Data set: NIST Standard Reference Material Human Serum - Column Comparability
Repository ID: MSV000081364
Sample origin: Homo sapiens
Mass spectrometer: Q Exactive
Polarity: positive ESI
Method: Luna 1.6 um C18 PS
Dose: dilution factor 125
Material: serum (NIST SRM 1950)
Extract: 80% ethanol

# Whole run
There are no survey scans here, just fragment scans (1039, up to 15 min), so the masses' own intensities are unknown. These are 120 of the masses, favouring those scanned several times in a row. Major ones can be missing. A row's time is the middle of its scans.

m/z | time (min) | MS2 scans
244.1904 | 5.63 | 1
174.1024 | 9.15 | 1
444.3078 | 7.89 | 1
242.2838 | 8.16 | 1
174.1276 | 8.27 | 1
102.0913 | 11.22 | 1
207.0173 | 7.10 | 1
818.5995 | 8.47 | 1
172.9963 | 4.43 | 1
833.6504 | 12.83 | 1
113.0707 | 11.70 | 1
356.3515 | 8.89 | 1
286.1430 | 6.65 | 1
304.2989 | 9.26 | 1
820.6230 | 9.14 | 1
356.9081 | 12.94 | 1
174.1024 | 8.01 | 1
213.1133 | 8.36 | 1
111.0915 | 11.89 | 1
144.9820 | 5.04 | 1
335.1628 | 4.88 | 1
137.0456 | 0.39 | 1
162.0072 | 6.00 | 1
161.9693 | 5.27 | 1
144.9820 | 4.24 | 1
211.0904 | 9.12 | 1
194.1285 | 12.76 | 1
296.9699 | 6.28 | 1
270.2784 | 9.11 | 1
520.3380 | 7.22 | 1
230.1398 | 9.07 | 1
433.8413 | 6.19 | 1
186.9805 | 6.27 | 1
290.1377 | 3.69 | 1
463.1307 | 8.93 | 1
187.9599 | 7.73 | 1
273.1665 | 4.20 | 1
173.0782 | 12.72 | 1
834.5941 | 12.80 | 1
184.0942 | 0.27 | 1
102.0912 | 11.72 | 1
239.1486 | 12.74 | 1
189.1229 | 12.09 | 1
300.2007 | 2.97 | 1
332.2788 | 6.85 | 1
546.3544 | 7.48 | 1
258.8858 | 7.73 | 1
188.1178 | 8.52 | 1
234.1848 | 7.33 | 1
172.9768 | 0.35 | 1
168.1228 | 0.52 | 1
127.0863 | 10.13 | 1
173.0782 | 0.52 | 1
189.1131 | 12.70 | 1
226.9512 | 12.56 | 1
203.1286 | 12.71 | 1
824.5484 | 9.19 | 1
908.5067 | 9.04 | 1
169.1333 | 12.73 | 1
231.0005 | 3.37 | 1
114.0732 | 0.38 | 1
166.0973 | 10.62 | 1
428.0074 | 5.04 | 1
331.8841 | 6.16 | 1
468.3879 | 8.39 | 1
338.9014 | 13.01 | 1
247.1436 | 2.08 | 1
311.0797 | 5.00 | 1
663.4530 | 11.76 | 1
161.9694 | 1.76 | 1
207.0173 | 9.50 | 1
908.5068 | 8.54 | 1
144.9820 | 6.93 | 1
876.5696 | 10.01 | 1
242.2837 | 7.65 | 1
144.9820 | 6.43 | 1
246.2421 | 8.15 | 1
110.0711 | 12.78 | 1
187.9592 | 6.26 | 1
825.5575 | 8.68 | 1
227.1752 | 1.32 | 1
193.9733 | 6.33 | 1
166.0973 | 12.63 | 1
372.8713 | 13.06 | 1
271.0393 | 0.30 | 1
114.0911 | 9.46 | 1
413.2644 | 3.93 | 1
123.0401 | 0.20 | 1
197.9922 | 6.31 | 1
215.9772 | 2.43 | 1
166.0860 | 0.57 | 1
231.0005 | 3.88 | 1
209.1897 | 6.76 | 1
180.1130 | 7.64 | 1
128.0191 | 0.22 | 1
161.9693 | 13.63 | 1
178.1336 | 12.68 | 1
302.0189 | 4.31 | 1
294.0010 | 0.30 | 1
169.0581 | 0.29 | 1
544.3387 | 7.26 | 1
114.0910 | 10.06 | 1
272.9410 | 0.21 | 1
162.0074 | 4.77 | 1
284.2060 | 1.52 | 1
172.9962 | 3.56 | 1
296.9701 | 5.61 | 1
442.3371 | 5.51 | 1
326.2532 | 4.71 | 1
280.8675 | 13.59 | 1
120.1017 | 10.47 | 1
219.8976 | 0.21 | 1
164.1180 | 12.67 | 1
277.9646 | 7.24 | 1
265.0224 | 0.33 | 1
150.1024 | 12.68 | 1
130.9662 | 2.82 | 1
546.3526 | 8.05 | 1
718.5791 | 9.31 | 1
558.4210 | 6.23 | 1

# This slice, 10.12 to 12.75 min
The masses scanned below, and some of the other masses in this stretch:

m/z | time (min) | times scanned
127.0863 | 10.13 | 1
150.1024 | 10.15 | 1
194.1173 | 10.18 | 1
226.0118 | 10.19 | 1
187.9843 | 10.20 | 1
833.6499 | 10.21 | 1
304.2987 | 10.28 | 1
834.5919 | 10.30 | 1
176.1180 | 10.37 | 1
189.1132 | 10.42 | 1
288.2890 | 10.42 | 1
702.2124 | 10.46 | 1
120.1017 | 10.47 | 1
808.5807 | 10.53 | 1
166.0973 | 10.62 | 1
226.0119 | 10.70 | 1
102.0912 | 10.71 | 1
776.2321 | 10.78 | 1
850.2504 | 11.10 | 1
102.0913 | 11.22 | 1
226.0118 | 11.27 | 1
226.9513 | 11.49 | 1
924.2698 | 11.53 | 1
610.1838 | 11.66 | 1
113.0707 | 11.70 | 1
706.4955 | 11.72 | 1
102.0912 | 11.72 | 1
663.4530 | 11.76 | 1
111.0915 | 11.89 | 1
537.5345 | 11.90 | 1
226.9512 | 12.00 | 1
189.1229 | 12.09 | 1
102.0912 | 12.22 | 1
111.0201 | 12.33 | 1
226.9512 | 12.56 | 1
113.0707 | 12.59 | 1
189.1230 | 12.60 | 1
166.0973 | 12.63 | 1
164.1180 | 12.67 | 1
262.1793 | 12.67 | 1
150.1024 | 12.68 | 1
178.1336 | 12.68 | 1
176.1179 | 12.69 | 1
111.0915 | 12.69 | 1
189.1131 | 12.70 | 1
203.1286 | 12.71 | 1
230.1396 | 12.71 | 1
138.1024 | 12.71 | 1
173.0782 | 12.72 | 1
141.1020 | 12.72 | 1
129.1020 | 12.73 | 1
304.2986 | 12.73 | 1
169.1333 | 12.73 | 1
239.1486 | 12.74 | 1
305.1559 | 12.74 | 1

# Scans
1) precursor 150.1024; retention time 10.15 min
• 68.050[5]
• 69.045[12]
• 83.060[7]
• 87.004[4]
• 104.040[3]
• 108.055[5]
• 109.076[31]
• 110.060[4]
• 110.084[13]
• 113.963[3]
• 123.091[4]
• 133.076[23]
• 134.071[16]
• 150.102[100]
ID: The ion is C8H12N3+.

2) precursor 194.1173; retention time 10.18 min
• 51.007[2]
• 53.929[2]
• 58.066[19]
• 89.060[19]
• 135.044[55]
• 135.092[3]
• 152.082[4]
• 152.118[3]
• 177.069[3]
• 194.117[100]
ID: The ion is C11H16NO2+.
Candidates for C11H16NO2 [M]+, with the chance of each:
(4-carboxyphenyl)methyl-trimethylazanium, C[N+](C)(C)Cc1ccc(C(=O)O)cc1 34%
something else 66%

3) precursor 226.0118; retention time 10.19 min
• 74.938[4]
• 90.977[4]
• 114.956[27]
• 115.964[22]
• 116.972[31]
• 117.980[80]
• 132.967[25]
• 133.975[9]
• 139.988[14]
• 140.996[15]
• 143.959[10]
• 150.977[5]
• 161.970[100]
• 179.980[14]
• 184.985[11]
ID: Likely inorganic or metal-containing ion.

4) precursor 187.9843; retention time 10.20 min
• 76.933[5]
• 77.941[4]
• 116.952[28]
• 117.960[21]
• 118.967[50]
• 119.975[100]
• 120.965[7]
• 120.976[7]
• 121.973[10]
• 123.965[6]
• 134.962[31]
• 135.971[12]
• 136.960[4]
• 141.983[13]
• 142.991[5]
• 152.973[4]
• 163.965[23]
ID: Likely inorganic or metal-containing ion.

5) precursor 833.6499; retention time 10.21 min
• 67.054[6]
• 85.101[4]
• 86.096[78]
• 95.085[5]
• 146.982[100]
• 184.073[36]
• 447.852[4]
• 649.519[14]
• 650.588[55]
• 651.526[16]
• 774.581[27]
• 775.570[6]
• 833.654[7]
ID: Ion C47H91N2NaO6P+, likely [M+Na]+ of C47H91N2O6P; structure open. Likely class: Sphingolipids.

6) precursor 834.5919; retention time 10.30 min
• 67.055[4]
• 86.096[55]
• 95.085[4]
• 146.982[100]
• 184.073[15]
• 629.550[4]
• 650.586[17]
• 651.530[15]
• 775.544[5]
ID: Ion C46H86NNaO8P+, likely [M+Na]+ of C46H86NO8P; structure open.

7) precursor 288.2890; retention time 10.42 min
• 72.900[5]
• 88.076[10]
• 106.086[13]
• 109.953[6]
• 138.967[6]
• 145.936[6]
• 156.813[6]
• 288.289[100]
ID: The ion is C17H38NO2+.

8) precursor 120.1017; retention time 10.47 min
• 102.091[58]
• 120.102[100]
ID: Neutral losses: H2O to 102.091. Ion C5H14NO2+, likely [M+H]+ of C5H13NO2; structure open.

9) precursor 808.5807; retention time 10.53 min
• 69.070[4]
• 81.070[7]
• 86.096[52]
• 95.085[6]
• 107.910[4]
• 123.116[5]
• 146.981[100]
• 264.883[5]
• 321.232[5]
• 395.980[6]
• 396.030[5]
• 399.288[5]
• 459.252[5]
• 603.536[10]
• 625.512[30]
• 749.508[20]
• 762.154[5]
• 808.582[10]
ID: Neutral losses: C3H9N to 749.508. Tentative composition C44H84NNaO8P+. Likely class: Glycerophospholipids.

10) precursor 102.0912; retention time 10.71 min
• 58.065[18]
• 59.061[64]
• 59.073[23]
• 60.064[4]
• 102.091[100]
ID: The ion is C5H12NO+.

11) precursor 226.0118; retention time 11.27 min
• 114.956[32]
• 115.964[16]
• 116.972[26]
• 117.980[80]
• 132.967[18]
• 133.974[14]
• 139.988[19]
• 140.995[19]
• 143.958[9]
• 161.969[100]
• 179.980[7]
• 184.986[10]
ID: Likely inorganic or metal-containing ion.

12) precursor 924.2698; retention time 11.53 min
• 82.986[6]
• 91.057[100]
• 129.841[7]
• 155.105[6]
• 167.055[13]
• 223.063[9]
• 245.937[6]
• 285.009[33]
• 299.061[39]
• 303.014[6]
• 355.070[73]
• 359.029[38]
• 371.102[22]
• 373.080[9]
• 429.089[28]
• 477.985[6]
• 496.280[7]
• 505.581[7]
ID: Likely siloxane background ion.

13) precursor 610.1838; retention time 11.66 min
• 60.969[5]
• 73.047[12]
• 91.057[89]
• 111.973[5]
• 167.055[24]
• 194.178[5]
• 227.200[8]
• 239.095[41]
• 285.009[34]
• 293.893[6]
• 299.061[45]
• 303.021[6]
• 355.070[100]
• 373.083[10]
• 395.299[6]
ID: Likely siloxane background ion.

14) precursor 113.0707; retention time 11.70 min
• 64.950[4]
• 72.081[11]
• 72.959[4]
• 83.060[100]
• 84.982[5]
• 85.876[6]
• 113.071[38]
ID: Ion C5H9N2O+, likely [M+H]+ of C5H8N2O; structure open.

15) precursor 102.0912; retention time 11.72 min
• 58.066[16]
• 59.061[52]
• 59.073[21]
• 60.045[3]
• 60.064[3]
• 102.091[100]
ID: The ion is C5H12NO+.

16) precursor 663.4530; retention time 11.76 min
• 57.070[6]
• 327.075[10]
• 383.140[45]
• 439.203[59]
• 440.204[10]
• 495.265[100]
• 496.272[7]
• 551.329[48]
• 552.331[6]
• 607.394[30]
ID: Putatively Tris(2,4-di-tert-butylphenyl)phosphate (C42H63O4P, [M+H]+): CC(C)(C)c1ccc(OP(=O)(Oc2ccc(C(C)(C)C)cc2C(C)(C)C)Oc2ccc(C(C)(C)C)cc2C(C)(C)C)c(C(C)(C)C)c1 Isomers are not excluded. Compound class: Organic acids and derivatives > Organic phosphoric acids and derivatives.

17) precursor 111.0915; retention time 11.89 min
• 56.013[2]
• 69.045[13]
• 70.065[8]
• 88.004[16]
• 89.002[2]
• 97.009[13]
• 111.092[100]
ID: Neutral losses: C3H6 to 69.045. The ion is C6H11N2+.

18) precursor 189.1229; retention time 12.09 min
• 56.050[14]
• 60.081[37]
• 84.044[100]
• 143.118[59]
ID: Neutral losses: CH2O2 to 143.118, C5H7NO3 to 60.081. Ion C8H17N2O3+, likely [M+H]+ of C8H16N2O3; structure open. Likely class: Carboxylic acids and derivatives.
Candidates for C8H16N2O3 [M+H]+, with the chance of each:
CC(C)NC(=O)CCC(N)C(=O)O 25%
2-amino-5-oxo-5-(propylamino)pentanoic acid, CCCNC(=O)CCC(N)C(=O)O 12%
DIBOA tetrahexose, C[N+](C)(C)C(CCC(N)=O)C(=O)[O-] 6%
something else 57%

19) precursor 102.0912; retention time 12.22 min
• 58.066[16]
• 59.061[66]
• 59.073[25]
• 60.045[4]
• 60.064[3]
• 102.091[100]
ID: The ion is C5H12NO+.

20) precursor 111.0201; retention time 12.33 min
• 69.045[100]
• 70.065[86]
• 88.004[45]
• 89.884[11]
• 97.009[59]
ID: No confident formula. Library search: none.

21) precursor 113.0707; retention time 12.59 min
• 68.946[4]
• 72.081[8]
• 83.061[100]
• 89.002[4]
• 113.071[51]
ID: Neutral losses: CH2O to 83.061. Ion C5H9N2O+, likely [M+H]+ of C5H8N2O; structure open.

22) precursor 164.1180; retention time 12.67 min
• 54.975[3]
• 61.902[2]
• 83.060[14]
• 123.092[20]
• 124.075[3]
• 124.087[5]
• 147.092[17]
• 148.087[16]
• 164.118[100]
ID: The ion is C9H14N3+.

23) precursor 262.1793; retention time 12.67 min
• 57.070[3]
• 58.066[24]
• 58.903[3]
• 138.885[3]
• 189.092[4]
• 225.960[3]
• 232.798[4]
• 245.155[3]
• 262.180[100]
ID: The ion is C16H24NO2+. A better scan would help confirm this.
Candidates for C16H25NO3 [M+H-H2O]+, with the chance of each:
Axomadol, COc1cccc(C2(O)CC(O)CCC2CN(C)C)c1 23%
something else 77%

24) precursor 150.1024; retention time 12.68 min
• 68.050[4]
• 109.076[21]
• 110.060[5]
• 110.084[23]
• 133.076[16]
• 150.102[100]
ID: The ion is C8H12N3+.

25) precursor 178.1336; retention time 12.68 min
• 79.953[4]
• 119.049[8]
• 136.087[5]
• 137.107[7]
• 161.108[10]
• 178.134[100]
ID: The ion is C10H16N3+.

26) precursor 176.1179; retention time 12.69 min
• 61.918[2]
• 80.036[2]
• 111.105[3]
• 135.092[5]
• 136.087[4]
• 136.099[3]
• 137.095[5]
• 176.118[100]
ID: The ion is C10H14N3+.

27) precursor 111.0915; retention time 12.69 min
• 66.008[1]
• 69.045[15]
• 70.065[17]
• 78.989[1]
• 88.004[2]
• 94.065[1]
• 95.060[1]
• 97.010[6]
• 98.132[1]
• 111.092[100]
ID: The ion is C6H11N2+.

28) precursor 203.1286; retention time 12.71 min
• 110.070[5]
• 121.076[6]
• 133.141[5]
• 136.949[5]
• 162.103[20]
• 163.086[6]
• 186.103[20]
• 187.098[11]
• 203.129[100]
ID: The ion is C11H15N4+.

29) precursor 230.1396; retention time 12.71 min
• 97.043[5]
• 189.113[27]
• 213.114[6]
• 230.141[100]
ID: Neutral losses: NH3 to 213.114. Tentative composition C12H16N5+.

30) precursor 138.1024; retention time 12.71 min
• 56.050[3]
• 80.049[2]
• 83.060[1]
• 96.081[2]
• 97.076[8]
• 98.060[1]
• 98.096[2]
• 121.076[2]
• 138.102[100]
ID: The ion is C7H12N3+.

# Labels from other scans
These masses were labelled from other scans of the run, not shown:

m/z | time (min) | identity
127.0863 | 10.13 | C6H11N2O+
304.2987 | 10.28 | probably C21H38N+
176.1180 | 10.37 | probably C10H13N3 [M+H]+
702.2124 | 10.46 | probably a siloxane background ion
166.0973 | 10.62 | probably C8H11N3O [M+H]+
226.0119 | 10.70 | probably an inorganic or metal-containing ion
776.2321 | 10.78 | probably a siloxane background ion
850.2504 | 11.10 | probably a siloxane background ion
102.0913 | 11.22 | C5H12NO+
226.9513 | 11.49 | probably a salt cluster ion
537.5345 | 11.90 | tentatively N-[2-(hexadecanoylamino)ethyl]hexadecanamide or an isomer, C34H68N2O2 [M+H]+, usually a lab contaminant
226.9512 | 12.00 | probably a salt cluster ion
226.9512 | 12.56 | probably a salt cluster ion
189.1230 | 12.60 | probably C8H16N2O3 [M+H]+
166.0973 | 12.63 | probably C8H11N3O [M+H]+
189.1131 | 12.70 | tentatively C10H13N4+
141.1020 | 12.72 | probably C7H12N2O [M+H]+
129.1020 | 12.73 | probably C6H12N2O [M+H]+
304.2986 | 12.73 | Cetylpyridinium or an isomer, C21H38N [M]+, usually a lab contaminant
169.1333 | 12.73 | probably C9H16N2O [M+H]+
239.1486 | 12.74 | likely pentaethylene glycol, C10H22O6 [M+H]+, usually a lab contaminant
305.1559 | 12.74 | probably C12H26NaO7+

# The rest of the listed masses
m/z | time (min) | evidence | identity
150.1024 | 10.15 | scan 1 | C8H12N3+
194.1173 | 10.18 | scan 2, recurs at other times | C11H16NO2+ (perhaps background, or a peak's tail)
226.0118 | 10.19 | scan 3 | probably an inorganic or metal-containing ion
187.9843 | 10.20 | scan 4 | probably an inorganic or metal-containing ion
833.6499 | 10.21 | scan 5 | probably C47H91N2O6P [M+Na]+
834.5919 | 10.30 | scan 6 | probably C46H86NO8P [M+Na]+
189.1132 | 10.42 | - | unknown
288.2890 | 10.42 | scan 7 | probably C17H38NO2+
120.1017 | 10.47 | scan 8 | probably C5H13NO2 [M+H]+
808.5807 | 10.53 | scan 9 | tentatively C44H84NNaO8P+
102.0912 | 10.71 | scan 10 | probably C5H12NO+
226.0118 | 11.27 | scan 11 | probably an inorganic or metal-containing ion
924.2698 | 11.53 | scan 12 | probably a siloxane background ion
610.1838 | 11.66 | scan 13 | probably a siloxane background ion
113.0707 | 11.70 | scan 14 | probably C5H8N2O [M+H]+
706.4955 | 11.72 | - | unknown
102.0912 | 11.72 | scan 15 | probably C5H12NO+
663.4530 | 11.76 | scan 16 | putatively Tris(2,4-di-tert-butylphenyl)phosphate, C42H63O4P [M+H]+, usually a lab contaminant
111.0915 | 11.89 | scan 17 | probably C6H11N2+
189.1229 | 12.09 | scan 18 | probably C8H16N2O3 [M+H]+
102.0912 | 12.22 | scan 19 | probably C5H12NO+
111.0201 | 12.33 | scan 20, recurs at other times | unknown (perhaps background, or a peak's tail)
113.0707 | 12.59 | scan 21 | probably C5H8N2O [M+H]+
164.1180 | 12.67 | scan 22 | C9H14N3+
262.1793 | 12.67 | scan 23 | probably C16H24NO2+
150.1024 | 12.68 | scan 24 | C8H12N3+
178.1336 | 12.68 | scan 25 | C10H16N3+
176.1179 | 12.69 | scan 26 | C10H14N3+
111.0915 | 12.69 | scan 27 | C6H11N2+
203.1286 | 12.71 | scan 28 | C11H15N4+
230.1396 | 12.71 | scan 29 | tentatively C12H16N5+
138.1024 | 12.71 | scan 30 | C7H12N3+
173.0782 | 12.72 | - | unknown